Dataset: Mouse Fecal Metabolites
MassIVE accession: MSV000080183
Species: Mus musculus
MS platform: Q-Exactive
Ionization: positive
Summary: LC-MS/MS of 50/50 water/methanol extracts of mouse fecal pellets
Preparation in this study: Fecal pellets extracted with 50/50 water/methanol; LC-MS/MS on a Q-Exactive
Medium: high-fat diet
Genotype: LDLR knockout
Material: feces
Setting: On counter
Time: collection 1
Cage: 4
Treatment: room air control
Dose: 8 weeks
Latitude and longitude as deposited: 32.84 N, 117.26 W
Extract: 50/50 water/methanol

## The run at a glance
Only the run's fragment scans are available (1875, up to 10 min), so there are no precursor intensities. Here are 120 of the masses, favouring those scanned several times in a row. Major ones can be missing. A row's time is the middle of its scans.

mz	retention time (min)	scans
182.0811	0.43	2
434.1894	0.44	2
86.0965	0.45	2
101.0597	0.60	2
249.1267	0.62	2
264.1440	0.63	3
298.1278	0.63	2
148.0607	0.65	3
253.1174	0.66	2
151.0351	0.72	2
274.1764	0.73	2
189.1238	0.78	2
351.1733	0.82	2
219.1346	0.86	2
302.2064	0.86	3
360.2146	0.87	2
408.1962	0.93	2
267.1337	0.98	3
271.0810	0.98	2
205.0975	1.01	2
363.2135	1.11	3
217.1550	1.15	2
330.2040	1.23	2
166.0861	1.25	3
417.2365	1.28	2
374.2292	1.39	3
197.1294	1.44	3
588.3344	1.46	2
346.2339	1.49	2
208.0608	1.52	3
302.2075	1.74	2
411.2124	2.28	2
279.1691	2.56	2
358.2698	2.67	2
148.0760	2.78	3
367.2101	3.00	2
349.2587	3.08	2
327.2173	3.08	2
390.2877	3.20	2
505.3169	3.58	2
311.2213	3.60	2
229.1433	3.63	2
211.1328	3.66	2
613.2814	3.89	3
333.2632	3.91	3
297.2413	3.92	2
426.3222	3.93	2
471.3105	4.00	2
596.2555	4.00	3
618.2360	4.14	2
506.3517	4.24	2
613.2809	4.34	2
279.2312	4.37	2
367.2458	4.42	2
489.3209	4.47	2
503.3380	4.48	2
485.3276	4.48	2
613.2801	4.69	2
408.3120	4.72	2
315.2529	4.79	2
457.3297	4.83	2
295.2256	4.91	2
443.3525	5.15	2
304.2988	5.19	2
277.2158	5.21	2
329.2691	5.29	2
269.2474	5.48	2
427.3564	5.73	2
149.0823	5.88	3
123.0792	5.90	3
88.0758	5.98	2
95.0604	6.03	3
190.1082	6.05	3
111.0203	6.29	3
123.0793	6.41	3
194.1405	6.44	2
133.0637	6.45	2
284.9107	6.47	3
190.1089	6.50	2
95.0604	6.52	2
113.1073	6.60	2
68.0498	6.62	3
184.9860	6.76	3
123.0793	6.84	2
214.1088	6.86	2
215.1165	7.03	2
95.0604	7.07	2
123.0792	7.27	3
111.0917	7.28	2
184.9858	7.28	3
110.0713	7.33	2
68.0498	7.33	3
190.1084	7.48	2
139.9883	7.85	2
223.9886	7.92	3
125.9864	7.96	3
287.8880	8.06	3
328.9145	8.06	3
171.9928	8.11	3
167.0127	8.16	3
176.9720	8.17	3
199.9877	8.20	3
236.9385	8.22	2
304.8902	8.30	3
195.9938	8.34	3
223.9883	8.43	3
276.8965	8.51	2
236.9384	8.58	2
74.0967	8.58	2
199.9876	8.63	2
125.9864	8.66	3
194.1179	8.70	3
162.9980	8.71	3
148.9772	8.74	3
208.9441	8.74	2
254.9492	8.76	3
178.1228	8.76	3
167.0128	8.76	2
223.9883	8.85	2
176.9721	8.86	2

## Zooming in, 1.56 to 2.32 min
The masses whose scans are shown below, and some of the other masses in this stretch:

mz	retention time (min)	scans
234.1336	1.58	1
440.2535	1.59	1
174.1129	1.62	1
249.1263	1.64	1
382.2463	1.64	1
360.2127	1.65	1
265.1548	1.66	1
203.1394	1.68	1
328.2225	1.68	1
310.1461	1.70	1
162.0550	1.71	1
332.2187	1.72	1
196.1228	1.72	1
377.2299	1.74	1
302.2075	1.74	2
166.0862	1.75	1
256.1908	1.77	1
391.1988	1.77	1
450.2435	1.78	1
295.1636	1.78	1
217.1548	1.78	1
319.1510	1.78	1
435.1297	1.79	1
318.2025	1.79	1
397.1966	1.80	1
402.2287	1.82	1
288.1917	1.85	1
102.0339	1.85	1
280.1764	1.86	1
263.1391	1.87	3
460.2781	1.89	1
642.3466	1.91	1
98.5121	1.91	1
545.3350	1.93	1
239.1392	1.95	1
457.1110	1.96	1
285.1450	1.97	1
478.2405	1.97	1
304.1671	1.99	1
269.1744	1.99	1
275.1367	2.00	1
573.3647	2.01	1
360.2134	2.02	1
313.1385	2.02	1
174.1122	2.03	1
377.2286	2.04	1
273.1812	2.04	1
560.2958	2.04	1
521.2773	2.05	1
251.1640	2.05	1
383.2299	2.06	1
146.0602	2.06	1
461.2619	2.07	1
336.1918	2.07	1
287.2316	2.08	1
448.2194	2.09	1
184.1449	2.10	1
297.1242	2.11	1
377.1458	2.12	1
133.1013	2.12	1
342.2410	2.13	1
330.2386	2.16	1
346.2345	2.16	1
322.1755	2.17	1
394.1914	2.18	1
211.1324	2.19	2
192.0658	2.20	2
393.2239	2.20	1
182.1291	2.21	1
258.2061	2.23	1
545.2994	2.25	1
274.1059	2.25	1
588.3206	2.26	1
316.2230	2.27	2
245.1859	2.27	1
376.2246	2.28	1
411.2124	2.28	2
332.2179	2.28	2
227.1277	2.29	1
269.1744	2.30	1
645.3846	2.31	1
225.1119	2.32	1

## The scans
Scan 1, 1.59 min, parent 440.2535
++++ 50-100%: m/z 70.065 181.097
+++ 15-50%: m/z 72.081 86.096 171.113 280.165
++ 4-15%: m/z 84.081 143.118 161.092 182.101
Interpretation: Low-mass fragments fit 86.096 C5H12N+, 84.081 C5H10N+, 72.081 C4H10N+, 70.065 C4H8N+. Often a marker: 86.096 (leucine or isoleucine immonium), 70.065 (proline immonium); isomers are possible. Candidate ion formulas, none certain: C25H34N3O4+, score 0.32.

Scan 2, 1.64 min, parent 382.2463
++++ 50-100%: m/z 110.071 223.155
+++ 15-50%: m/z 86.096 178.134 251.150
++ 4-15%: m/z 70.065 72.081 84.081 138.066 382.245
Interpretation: [M+H]+ of C18H31N5O4; a weak lead is CCC(C)C(NC(=O)C(Cc1cnc[nH]1)NC(=O)C(N)CC(C)C)C(=O)O or something close to it. Estimated probability 0.52.
Peaks:
  382.245 precursor
  251.150 C12H19N4O2+
  223.155 C11H19N4O+
  178.134 C10H16N3+
  138.066 C6H8N3O+
  110.071 C5H8N3+
  86.096 C5H12N+
  84.081 C5H10N+
  72.081 C4H10N+
  70.065 C4H8N+

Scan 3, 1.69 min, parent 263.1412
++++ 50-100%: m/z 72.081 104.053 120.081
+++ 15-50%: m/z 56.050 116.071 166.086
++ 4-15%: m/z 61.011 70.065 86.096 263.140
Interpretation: Likely formula C11H22N2O3S ([M+H]+, ion C11H23N2O3S+). Estimated probability 0.95.
Peaks:
  263.140 precursor
  166.086 C9H12NO2+
  120.081 C8H10N+
  116.071 C5H10NO2+
  104.053 C4H10NS+
  86.096 C5H12N+
  72.081 C4H10N+
  70.065 C4H8N+
  61.011 C2H5S+
  56.050 C3H6N+
Chance of each structure for C11H22N2O3S [M+H]+:
  methionylisoleucine, CCC(C)C(NC(=O)C(N)CCSC)C(=O)O: 0.10
  not listed: 0.90

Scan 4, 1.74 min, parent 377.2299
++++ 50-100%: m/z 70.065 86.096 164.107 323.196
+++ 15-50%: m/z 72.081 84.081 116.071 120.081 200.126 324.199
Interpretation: Likely formula C17H32N2O7 ([M+H]+, ion C17H33N2O7+). Estimated probability 0.71.
Peaks:
  323.196 C17H27N2O4+
  164.107 C10H14NO+
  120.081 C8H10N+
  116.071 C5H10NO2+
  86.096 C5H12N+
  84.081 C5H10N+
  72.081 C4H10N+
  70.065 C4H8N+

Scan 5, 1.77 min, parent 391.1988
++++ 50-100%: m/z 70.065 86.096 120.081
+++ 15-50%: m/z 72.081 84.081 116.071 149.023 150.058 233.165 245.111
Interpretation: [M+H]+ of C16H30N4O5S; a weak lead is Gln-Leu-Met, CSCCC(NC(=O)C(CC(C)C)NC(=O)C(N)CCC(N)=O)C(=O)O or something close to it. Estimated probability 0.51.
Peaks:
  233.165 C14H21N2O+
  150.058 C5H12NO2S+
  149.023 C8H5O3+
  120.081 C8H10N+
  116.071 C5H10NO2+
  86.096 C5H12N+
  84.081 C5H10N+
  72.081 C4H10N+
  70.065 C4H8N+
Chance of each structure for C16H30N4O5S [M+H]+:
  Gln-Leu-Met, CSCCC(NC(=O)C(CC(C)C)NC(=O)C(N)CCC(N)=O)C(=O)O: 0.16
  Gln-Ile-Met, CCC(C)C(NC(=O)C(N)CCC(N)=O)C(=O)NC(CCSC)C(=O)O: 0.14
  not listed: 0.70

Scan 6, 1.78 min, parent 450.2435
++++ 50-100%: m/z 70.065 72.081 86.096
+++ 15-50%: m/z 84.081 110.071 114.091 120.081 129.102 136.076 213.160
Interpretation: Low-mass fragments fit 120.081 C8H10N+, 86.096 C5H12N+, 84.081 C5H10N+, 72.081 C4H10N+, 70.065 C4H8N+. Often a marker: 120.081 (phenylalanine immonium), 86.096 (leucine or isoleucine immonium), 84.081 (lysine or pipecolate immonium); isomers are possible.

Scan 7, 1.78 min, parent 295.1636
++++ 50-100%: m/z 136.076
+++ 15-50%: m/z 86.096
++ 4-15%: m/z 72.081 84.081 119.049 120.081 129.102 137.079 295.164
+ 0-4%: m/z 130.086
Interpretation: [M+H]+ of C15H22N2O4; probably Ile-Tyr, CCC(C)C(N)C(=O)NC(Cc1ccc(O)cc1)C(=O)O or a near isomer. Estimated probability 0.73. Class: Carboxylic acids and derivatives.
Peaks:
  295.164 precursor
  136.076 C8H10NO+
  129.102 C6H13N2O+
  120.081 C8H10N+
  119.049 C8H7O+
  86.096 C5H12N+
  84.081 C5H10N+
  72.081 C4H10N+

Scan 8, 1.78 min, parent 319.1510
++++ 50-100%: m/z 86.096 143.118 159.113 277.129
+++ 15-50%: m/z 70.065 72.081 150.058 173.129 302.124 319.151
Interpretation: Best ion formula, uncertain: C13H23N2O7+. The call may need more than this one scan. Estimated probability 0.78.
Peaks:
  319.151 precursor
  302.124 C13H20NO7+
  277.129 C12H21O7+
  173.129 C8H17N2O2+
  159.113 C7H15N2O2+
  143.118 C7H15N2O+
  86.096 C5H12N+
  72.081 C4H10N+
  70.065 C4H8N+

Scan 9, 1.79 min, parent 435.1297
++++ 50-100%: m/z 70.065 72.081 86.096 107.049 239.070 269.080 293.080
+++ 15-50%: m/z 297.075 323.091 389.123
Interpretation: Mass differences fit CH2O2 to 389.123. Low-mass fragments fit 86.096 C5H12N+, 72.081 C4H10N+, 70.065 C4H8N+. Often a marker: 86.096 (leucine or isoleucine immonium), 70.065 (proline immonium); isomers are possible. Candidate ion formulas, none certain: C22H19N4O6+, score 0.15.

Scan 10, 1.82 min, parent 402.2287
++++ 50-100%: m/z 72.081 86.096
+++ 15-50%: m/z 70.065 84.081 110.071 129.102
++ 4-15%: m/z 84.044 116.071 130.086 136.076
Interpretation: Low-mass fragments fit 116.071 C5H10NO2+, 86.096 C5H12N+, 84.081 C5H10N+, 84.044 C4H6NO+, 72.081 C4H10N+, 70.065 C4H8N+. Often a marker: 86.096 (leucine or isoleucine immonium), 84.081 (lysine or pipecolate immonium), 70.065 (proline immonium); isomers are possible.

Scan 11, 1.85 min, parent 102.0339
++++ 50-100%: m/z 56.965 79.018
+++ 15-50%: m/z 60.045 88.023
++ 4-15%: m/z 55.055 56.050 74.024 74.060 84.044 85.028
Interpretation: Unknown.

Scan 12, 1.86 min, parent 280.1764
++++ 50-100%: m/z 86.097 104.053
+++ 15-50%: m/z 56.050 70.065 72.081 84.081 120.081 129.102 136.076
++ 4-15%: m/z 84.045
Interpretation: Best ion formula, uncertain: C12H26NO6+. This ion alone may not settle the call. Estimated probability 0.62.
Peaks:
  136.076 C8H10NO+
  120.081 C8H10N+
  86.097 C5H12N+
  84.081 C5H10N+
  84.045 C4H6NO+
  72.081 C4H10N+
  70.065 C4H8N+
  56.050 C3H6N+

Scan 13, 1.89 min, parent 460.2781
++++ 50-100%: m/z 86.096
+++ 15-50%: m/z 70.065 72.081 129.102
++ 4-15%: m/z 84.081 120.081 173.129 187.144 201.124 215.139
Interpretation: Likely formula C20H37N5O7 ([M+H]+, ion C20H38N5O7+). A better scan would help confirm this. Estimated probability 0.92.
Peaks:
  215.139 C10H19N2O3+
  201.124 C9H17N2O3+
  187.144 C9H19N2O2+
  173.129 C8H17N2O2+
  129.102 C6H13N2O+
  120.081 C8H10N+
  86.096 C5H12N+
  84.081 C5H10N+
  72.081 C4H10N+
  70.065 C4H8N+

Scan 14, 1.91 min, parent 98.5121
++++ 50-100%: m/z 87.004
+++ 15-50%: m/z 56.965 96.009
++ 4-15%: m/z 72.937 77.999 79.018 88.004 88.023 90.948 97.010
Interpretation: Unassigned.

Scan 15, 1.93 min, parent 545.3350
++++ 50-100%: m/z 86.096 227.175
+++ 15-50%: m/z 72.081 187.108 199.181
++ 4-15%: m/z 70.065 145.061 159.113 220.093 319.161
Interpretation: Low-mass fragments fit 86.096 C5H12N+, 72.081 C4H10N+, 70.065 C4H8N+. Often a marker: 86.096 (leucine or isoleucine immonium); isomers are possible. Candidate ion formulas, none certain: C27H50N2O7P+, score 0.11.

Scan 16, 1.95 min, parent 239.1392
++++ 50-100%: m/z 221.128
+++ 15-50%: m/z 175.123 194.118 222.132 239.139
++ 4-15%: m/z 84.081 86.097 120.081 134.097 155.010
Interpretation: Likely formula C12H18N2O3 ([M+H]+, ion C12H19N2O3+). Estimated probability 0.75.
Peaks:
  239.139 precursor
  221.128 C12H17N2O2+
  194.118 C11H16NO2+
  175.123 C11H15N2+
  134.097 C9H12N+
  120.081 C8H10N+
  86.097 C5H12N+
  84.081 C5H10N+

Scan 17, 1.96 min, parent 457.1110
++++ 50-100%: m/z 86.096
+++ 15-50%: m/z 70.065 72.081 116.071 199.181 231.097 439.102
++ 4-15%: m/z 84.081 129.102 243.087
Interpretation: Tentatively flavin mononucleotide, Cc1cc2nc3c(O)nc(=O)nc-3n(CC(O)C(O)C(O)COP(=O)(O)O)c2cc1C (C17H21N4O9P, [M+H]+). Estimated probability 0.55.
Peaks:
  439.102 C17H20N4O8P+
  231.097 C9H15N2O5+
  129.102 C6H13N2O+
  116.071 C5H10NO2+
  86.096 C5H12N+
  84.081 C5H10N+
  72.081 C4H10N+
  70.065 C4H8N+
Chance of each structure for C17H21N4O9P [M+H]+:
  flavin mononucleotide, Cc1cc2nc3c(O)nc(=O)nc-3n(CC(O)C(O)C(O)COP(=O)(O)O)c2cc1C: 0.55
  Cc1cc2nc3c(=O)[nH]c(=O)nc-3n(CC(O)C(OP(=O)(O)O)C(O)CO)c2cc1C: 0.11
  Cc1cc2nc3c(=O)[nH]c(=O)nc-3n(CC(O)C(O)C(CO)OP(=O)(O)O)c2cc1C: 0.07
  Cc1ccc2c(nc3c(=O)[nH]c(=O)nc-3n2CC(O)C(O)C(O)COP(=O)(O)O)c1C: 0.06
  Cc1cc2nc3c(=O)n(P(=O)(O)O)c(=O)nc-3n(CC(O)C(O)C(O)CO)c2cc1C: 0.05
  not listed: 0.16

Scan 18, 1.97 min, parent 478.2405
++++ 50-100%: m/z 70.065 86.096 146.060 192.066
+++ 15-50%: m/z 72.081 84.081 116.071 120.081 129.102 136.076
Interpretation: Low-mass fragments fit 120.081 C8H10N+, 116.071 C5H10NO2+, 86.096 C5H12N+, 84.081 C5H10N+, 72.081 C4H10N+, 70.065 C4H8N+. Often a marker: 120.081 (phenylalanine immonium), 86.096 (leucine or isoleucine immonium), 84.081 (lysine or pipecolate immonium); isomers are possible.

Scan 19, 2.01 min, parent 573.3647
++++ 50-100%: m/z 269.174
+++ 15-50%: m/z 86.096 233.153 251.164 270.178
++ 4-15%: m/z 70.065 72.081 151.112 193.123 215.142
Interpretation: Low-mass fragments fit 86.096 C5H12N+, 72.081 C4H10N+, 70.065 C4H8N+. Often a marker: 86.096 (leucine or isoleucine immonium); isomers are possible.

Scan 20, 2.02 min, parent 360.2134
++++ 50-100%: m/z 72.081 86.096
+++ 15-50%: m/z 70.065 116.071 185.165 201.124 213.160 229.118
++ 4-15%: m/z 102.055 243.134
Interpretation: Likely formula C16H29N3O6 ([M+H]+, ion C16H30N3O6+). Estimated probability 0.99.
Peaks:
  243.134 C11H19N2O4+
  229.118 C10H17N2O4+
  213.160 C11H21N2O2+
  201.124 C9H17N2O3+
  185.165 C10H21N2O+
  116.071 C5H10NO2+
  102.055 C4H8NO2+
  86.096 C5H12N+
  72.081 C4H10N+
  70.065 C4H8N+
Chance of each structure for C16H29N3O6 [M+H]+:
  Val-Glu-Ile, CCC(C)C(NC(=O)C(CCC(=O)O)NC(=O)C(N)C(C)C)C(=O)O: 0.07
  Glu-Val-Ile, CCC(C)C(NC(=O)C(NC(=O)C(N)CCC(=O)O)C(C)C)C(=O)O: 0.03
  not listed: 0.90

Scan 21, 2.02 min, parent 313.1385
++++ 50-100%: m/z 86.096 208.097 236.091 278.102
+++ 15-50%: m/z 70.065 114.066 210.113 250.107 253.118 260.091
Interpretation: Best ion formula, uncertain: C14H21N2O6+. Estimated probability 0.76.
Peaks:
  278.102 C14H16NO5+
  260.091 C14H14NO4+
  253.118 C12H17N2O4+
  250.107 C13H16NO4+
  236.091 C12H14NO4+
  210.113 C11H16NO3+
  208.097 C11H14NO3+
  86.096 C5H12N+
  70.065 C4H8N+

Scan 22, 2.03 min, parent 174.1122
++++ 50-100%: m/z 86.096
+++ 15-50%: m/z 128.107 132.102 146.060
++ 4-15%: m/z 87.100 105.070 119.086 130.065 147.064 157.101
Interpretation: Likely formula C8H15NO3 ([M+H]+, ion C8H16NO3+). Estimated probability 0.97. Class: Carboxylic acids and derivatives.
Peaks:
  132.102 C6H14NO2+
  128.107 C7H14NO+
  86.096 C5H12N+
Chance of each structure for C8H15NO3 [M+H]+:
  N-acetyl-l-leucine, CC(=O)NC(CC(C)C)C(=O)O: 0.23
  N-Acetyl-allo-isoleucine, CCC(C)C(NC(C)=O)C(=O)O: 0.12
  N-acetyl-d-norleucine, CCCCC(NC(C)=O)C(=O)O: 0.10
  not listed: 0.55

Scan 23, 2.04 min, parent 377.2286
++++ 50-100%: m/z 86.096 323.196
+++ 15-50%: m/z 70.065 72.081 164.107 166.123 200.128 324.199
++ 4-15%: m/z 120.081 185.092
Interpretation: Likely formula C17H32N2O7 ([M+H]+, ion C17H33N2O7+). Estimated probability 0.88.
Peaks:
  323.196 C17H27N2O4+
  200.128 C10H18NO3+
  185.092 C8H13N2O3+
  166.123 C10H16NO+
  164.107 C10H14NO+
  120.081 C8H10N+
  86.096 C5H12N+
  72.081 C4H10N+
  70.065 C4H8N+

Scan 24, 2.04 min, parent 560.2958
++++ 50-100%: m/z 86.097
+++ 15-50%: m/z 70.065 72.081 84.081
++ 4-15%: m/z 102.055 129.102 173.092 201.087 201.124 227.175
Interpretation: Likely formula C24H41N5O10 ([M+H]+, ion C24H42N5O10+). Estimated probability 0.85. Class: Polypeptides. A better scan would help confirm this.
Peaks:
  227.175 C12H23N2O2+
  201.124 C9H17N2O3+
  201.087 C8H13N2O4+
  173.092 C7H13N2O3+
  129.102 C6H13N2O+
  102.055 C4H8NO2+
  86.097 C5H12N+
  84.081 C5H10N+
  72.081 C4H10N+
  70.065 C4H8N+
Chance of each structure for C24H41N5O10 [M+H]+:
  CCC(C)C(NC(=O)C(CCC(=O)O)NC(=O)C(N)C(C)O)C(=O)N1CCCC1C(=O)NC(C(=O)O)C(C)O (in silico): 0.10
  CC(C)CC(NC(=O)C(CCC(=O)O)NC(=O)C(N)C(C)O)C(=O)N1CCCC1C(=O)NC(C(=O)O)C(C)O (in silico): 0.06
  not listed: 0.84

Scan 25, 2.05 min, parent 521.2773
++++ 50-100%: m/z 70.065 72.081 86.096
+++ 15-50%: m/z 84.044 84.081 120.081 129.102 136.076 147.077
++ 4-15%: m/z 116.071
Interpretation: Low-mass fragments fit 120.081 C8H10N+, 116.071 C5H10NO2+, 86.096 C5H12N+, 84.081 C5H10N+, 84.044 C4H6NO+, 72.081 C4H10N+, 70.065 C4H8N+. Often a marker: 120.081 (phenylalanine immonium), 86.096 (leucine or isoleucine immonium), 84.081 (lysine or pipecolate immonium); isomers are possible.

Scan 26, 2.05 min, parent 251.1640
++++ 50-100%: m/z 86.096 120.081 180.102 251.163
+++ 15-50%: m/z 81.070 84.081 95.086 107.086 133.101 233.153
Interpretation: Mass differences fit H2O to 233.153. Low-mass fragments fit 133.101 C10H13+, 107.086 C8H11+, 95.086 C7H11+, 86.096 C5H12N+, 84.081 C5H10N+, 81.070 C6H9+. Often a marker: 86.096 (leucine or isoleucine immonium), 84.081 (lysine or pipecolate immonium); isomers are possible.

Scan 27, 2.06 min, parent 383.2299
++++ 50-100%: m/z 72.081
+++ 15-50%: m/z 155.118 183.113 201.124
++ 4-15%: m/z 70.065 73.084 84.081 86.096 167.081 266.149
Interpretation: Low-mass fragments fit 86.096 C5H12N+, 72.081 C4H10N+, 70.065 C4H8N+.

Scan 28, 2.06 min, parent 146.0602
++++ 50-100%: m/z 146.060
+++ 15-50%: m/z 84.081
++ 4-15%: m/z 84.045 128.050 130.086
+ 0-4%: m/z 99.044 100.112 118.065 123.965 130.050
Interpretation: Best ion formula, uncertain: C9H8NO+.

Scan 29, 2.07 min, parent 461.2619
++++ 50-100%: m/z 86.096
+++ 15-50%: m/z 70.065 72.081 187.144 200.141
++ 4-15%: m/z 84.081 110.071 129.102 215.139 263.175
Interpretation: Likely formula C20H36N4O8 ([M+H]+, ion C20H37N4O8+). A better scan would help confirm this. Estimated probability 0.89.
Peaks:
  263.175 C15H23N2O2+
  215.139 C10H19N2O3+
  187.144 C9H19N2O2+
  129.102 C6H13N2O+
  110.071 C5H8N3+
  86.096 C5H12N+
  84.081 C5H10N+
  72.081 C4H10N+
  70.065 C4H8N+

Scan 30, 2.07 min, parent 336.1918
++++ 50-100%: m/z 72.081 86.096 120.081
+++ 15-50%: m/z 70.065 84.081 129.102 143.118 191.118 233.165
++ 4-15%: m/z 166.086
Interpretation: [M+H]+ of C17H25N3O4; a weak lead is Gly-Leu-Phe, CC(C)CC(NC(=O)CN)C(=O)NC(Cc1ccccc1)C(=O)O or something close to it. Estimated probability 0.51.
Peaks:
  233.165 C14H21N2O+
  191.118 C11H15N2O+
  166.086 C9H12NO2+
  143.118 C7H15N2O+
  129.102 C6H13N2O+
  120.081 C8H10N+
  86.096 C5H12N+
  84.081 C5H10N+
  72.081 C4H10N+
  70.065 C4H8N+
Chance of each structure for C17H25N3O4 [M+H]+:
  Gly-Leu-Phe, CC(C)CC(NC(=O)CN)C(=O)NC(Cc1ccccc1)C(=O)O: 0.11
  Leu-Gly-Phe, CC(C)CC(N)C(=O)NCC(=O)NC(Cc1ccccc1)C(=O)O: 0.05
  not listed: 0.84

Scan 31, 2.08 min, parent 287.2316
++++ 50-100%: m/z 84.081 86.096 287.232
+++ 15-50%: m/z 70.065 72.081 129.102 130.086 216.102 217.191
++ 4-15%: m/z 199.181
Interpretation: Likely formula C15H30N2O3 ([M+H]+, ion C15H31N2O3+). Estimated probability 0.82.
Peaks:
  287.232 precursor
  217.191 C11H25N2O2+
  199.181 C11H23N2O+
  130.086 C6H12NO2+
  129.102 C6H13N2O+
  86.096 C5H12N+
  84.081 C5H10N+
  72.081 C4H10N+
  70.065 C4H8N+

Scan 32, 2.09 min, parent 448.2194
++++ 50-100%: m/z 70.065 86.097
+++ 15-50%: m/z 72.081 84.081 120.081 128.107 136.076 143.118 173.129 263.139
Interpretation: Best ion formula, uncertain: C21H30N5O6+. Estimated probability 0.56.
Peaks:
  263.139 C14H19N2O3+
  173.129 C8H17N2O2+
  143.118 C7H15N2O+
  136.076 C8H10NO+
  128.107 C7H14NO+
  120.081 C8H10N+
  86.097 C5H12N+
  84.081 C5H10N+
  72.081 C4H10N+
  70.065 C4H8N+

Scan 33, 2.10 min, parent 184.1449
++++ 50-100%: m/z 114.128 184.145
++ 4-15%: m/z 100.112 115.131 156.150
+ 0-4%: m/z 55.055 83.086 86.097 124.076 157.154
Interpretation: Likely formula C9H17N3O ([M+H]+, ion C9H18N3O+). Estimated probability 0.88.
Peaks:
  184.145 precursor
  156.150 C8H18N3+
  114.128 C7H16N+
  100.112 C6H14N+
  83.086 C6H11+
Chance of each structure for C9H17N3O [M+H]+:
  CCCCCC1C(=O)N=C(N)N1C (in silico): 0.16
  not listed: 0.84

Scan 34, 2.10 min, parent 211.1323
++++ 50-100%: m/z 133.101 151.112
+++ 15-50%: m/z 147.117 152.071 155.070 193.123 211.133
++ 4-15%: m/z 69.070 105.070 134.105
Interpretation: Mass differences fit H2O to 193.123, C4H8 to 155.070, C2H4O2 to 151.112, CH2O2 + H2O to 147.117. Low-mass fragments fit 147.117 C11H15+, 133.101 C10H13+, 105.070 C8H9+, 69.070 C5H9+.

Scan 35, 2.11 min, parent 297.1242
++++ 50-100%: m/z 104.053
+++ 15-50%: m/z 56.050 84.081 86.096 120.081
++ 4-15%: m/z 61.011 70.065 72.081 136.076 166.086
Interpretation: Tentative: H-Met-Phe-OH (C14H20N2O3S, [M+H]+), CSCCC(N)C(=O)NC(Cc1ccccc1)C(=O)O, or a close isomer.
Peaks:
  166.086 C9H12NO2+
  120.081 C8H10N+
  104.053 C4H10NS+
  86.096 C5H12N+
  84.081 C5H10N+
  72.081 C4H10N+
  70.065 C4H8N+
  61.011 C2H5S+
  56.050 C3H6N+

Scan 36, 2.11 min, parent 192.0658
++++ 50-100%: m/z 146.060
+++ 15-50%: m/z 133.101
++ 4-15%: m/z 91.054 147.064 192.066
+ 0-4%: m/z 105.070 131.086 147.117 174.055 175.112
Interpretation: Likely formula C10H9NO3 ([M+H]+, ion C10H10NO3+). Estimated probability 0.99.
Peaks:
  192.066 precursor
  146.060 C9H8NO+
  91.054 C7H7+
Chance of each structure for C10H9NO3 [M+H]+:
  5-hydroxyindole-3-acetic acid, O=C(O)Cc1c[nH]c2ccc(O)cc12: 0.43
  (2-oxo-2,3-dihydro-1H-indol-3-yl)acetic acid, O=C(O)CC1C(O)=Nc2ccccc21: 0.12
  not listed: 0.45

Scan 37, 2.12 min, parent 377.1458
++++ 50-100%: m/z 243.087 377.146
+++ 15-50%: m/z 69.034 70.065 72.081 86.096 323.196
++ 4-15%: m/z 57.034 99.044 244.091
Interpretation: Likely Riboflavin, Cc1cc2nc3c(=O)[nH]c(=O)nc-3n(CC(O)C(O)C(O)CO)c2cc1C (C17H20N4O6, [M+H]+). Estimated probability 0.82. Class: Pteridines and derivatives.
Peaks:
  377.146 precursor
  99.044 C5H7O2+
  86.096 C5H12N+
  72.081 C4H10N+
  70.065 C4H8N+
  69.034 C4H5O+
  57.034 C3H5O+
Chance of each structure for C17H20N4O6 [M+H]+:
  Riboflavin, Cc1cc2nc3c(=O)[nH]c(=O)nc-3n(CC(O)C(O)C(O)CO)c2cc1C: 0.82
  Cc1cc2nc3[nH]c(=O)n(CC(O)C(O)C(O)CO)c(=O)c3nc2cc1C: 0.04
  not listed: 0.14

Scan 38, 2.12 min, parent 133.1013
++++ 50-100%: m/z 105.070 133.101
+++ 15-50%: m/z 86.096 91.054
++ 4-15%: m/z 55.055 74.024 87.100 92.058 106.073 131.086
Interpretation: Mass differences fit C2H4 to 105.070, C3H6 to 91.054. Low-mass fragments fit 131.086 C10H11+, 105.070 C8H9+, 91.054 C7H7+, 55.055 C4H7+. Often a marker: 91.054 (benzyl or tropylium); isomers are possible.

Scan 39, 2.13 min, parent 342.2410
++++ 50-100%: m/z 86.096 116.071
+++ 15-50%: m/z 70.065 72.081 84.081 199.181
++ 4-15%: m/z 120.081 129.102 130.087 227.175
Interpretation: [M+H]+ of C17H31N3O4; a weak lead is Ile-Ile-Pro, CCC(C)C(N)C(=O)NC(C(=O)N1CCCC1C(=O)O)C(C)CC or something close to it. Estimated probability 0.52.
Peaks:
  227.175 C12H23N2O2+
  199.181 C11H23N2O+
  130.087 C6H12NO2+
  129.102 C6H13N2O+
  120.081 C8H10N+
  116.071 C5H10NO2+
  86.096 C5H12N+
  84.081 C5H10N+
  72.081 C4H10N+
  70.065 C4H8N+
Chance of each structure for C17H31N3O4 [M+H]+:
  Ile-Ile-Pro, CCC(C)C(N)C(=O)NC(C(=O)N1CCCC1C(=O)O)C(C)CC: 0.25
  Ile-Leu-Pro, CCC(C)C(N)C(=O)NC(CC(C)C)C(=O)N1CCCC1C(=O)O: 0.08
  Leu-Ile-Pro, CCC(C)C(NC(=O)C(N)CC(C)C)C(=O)N1CCCC1C(=O)O: 0.05
  Leu-Leu-Pro, CC(C)CC(N)C(=O)NC(CC(C)C)C(=O)N1CCCC1C(=O)O: 0.05
  not listed: 0.57

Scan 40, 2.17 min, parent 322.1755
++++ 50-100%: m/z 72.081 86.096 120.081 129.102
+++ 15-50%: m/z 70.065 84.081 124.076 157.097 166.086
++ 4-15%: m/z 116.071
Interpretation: Likely formula C16H23N3O4 ([M+H]+, ion C16H24N3O4+). Estimated probability 0.98.
Peaks:
  166.086 C9H12NO2+
  157.097 C7H13N2O2+
  129.102 C6H13N2O+
  124.076 C7H10NO+
  120.081 C8H10N+
  116.071 C5H10NO2+
  86.096 C5H12N+
  84.081 C5H10N+
  72.081 C4H10N+
  70.065 C4H8N+

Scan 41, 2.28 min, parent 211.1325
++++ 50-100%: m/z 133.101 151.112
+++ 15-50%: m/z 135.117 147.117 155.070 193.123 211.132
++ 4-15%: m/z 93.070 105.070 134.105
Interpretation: Neutral formula C12H18O3 ([M+H]+); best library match Jasmonic acid, SMILES CCC=CCC1C(=O)CCC1CC(=O)O. Regioisomers cannot be ruled out by MS2.
Peaks:
  211.132 precursor
  193.123 C12H17O2+
  155.070 C8H11O3+ from *CC1C(=O)CCC1CC(=O)O
  151.112 C10H15O+ from *C1CCC(=O)C1CC=CCC
  147.117 C11H15+
  133.101 C10H13+
  105.070 C8H9+
  93.070 C7H9+

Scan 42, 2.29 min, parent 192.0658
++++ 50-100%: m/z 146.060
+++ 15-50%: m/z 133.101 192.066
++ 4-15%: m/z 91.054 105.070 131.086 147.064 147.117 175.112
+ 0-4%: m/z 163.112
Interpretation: Likely formula C10H9NO3 ([M+H]+, ion C10H10NO3+). Estimated probability 0.99.
Peaks:
  192.066 precursor
  146.060 C9H8NO+
  105.070 C8H9+
  91.054 C7H7+
Chance of each structure for C10H9NO3 [M+H]+:
  5-hydroxyindole-3-acetic acid, O=C(O)Cc1c[nH]c2ccc(O)cc12: 0.43
  (2-oxo-2,3-dihydro-1H-indol-3-yl)acetic acid, O=C(O)CC1C(O)=Nc2ccccc21: 0.12
  not listed: 0.45

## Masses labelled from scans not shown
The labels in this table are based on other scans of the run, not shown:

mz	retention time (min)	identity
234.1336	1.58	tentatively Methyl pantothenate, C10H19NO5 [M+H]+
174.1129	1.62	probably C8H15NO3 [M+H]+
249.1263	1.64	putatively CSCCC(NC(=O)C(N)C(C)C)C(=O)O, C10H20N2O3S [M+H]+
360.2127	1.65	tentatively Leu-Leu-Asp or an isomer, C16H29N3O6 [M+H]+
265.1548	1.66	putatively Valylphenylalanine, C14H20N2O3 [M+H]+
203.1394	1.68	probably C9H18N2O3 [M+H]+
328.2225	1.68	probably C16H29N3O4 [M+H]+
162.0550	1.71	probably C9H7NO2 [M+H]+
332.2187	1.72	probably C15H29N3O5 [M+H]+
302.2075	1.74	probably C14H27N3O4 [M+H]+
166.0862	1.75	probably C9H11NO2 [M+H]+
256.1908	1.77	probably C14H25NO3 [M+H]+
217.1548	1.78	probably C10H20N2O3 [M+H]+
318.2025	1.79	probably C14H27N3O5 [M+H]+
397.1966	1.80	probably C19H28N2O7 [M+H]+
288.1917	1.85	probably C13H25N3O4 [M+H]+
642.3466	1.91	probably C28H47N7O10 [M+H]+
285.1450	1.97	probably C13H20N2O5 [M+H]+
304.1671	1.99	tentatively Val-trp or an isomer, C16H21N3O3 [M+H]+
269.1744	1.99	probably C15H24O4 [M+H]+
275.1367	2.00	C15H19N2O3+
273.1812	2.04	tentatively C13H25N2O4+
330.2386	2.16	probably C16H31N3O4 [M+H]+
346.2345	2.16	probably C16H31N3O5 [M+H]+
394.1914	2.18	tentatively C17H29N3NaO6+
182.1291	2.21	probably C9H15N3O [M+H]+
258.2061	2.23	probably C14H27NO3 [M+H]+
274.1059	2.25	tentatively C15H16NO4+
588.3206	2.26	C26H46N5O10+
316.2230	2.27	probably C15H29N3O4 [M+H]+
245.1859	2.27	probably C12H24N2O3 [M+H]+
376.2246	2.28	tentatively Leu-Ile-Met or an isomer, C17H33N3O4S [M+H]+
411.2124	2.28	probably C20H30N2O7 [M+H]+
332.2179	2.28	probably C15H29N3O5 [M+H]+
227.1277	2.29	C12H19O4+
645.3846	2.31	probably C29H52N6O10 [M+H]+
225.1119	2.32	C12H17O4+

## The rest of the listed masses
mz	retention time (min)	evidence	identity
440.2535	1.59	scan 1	unlabelled
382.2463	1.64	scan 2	tentatively CCC(C)C(NC(=O)C(Cc1cnc[nH]1)NC(=O)C(N)CC(C)C)C(=O)O or an isomer, C18H31N5O4 [M+H]+
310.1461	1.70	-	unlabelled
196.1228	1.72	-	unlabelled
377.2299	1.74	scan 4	probably C17H32N2O7 [M+H]+
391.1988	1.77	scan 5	tentatively Gln-Leu-Met or an isomer, C16H30N4O5S [M+H]+
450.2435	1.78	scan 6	unlabelled
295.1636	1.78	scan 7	likely Ile-Tyr or an isomer, C15H22N2O4 [M+H]+
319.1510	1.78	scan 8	tentatively C13H23N2O7+
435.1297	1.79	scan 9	unlabelled
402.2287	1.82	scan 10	unlabelled
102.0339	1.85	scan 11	unlabelled
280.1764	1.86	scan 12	tentatively C12H26NO6+
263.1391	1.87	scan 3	probably C11H22N2O3S [M+H]+
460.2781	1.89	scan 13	probably C20H37N5O7 [M+H]+
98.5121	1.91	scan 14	unlabelled
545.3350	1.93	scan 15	unlabelled
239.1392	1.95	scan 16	probably C12H18N2O3 [M+H]+
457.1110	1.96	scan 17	tentatively flavin mononucleotide, C17H21N4O9P [M+H]+
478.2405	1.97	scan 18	unlabelled
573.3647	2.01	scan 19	unlabelled
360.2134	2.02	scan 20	probably C16H29N3O6 [M+H]+
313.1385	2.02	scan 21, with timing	tentatively C14H21N2O6+, though it may just be [M+2Na-H]+ of the molecule that gives 269.1744 (C15H24O4)
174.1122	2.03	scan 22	probably C8H15NO3 [M+H]+
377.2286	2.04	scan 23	probably C17H32N2O7 [M+H]+
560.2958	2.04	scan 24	probably C24H41N5O10 [M+H]+
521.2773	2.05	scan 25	unlabelled
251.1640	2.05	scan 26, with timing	probably [M+H-H2O]+ of the molecule that gives 269.1744 (C15H24O4)
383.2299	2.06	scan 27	unlabelled
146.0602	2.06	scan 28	tentatively C9H8NO+
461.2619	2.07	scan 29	probably C20H36N4O8 [M+H]+
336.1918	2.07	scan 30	tentatively Gly-Leu-Phe or an isomer, C17H25N3O4 [M+H]+
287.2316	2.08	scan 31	probably C15H30N2O3 [M+H]+
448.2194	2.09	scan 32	tentatively C21H30N5O6+
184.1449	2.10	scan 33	probably C9H17N3O [M+H]+
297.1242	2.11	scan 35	tentatively H-Met-Phe-OH or an isomer, C14H20N2O3S [M+H]+
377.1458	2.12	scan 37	likely Riboflavin, C17H20N4O6 [M+H]+
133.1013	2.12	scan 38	unlabelled
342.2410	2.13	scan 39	tentatively Ile-Ile-Pro or an isomer, C17H31N3O4 [M+H]+
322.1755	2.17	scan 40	probably C16H23N3O4 [M+H]+
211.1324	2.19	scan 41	putatively Jasmonic acid, C12H18O3 [M+H]+
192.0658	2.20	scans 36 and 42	probably C10H9NO3 [M+H]+
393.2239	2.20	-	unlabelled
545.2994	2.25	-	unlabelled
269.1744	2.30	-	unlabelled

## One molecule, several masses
- At 1.99 min, 2 masses probably come from one molecule, C15H24O4: 269.1744 [M+H]+ and 251.1640 [M+H-H2O]+.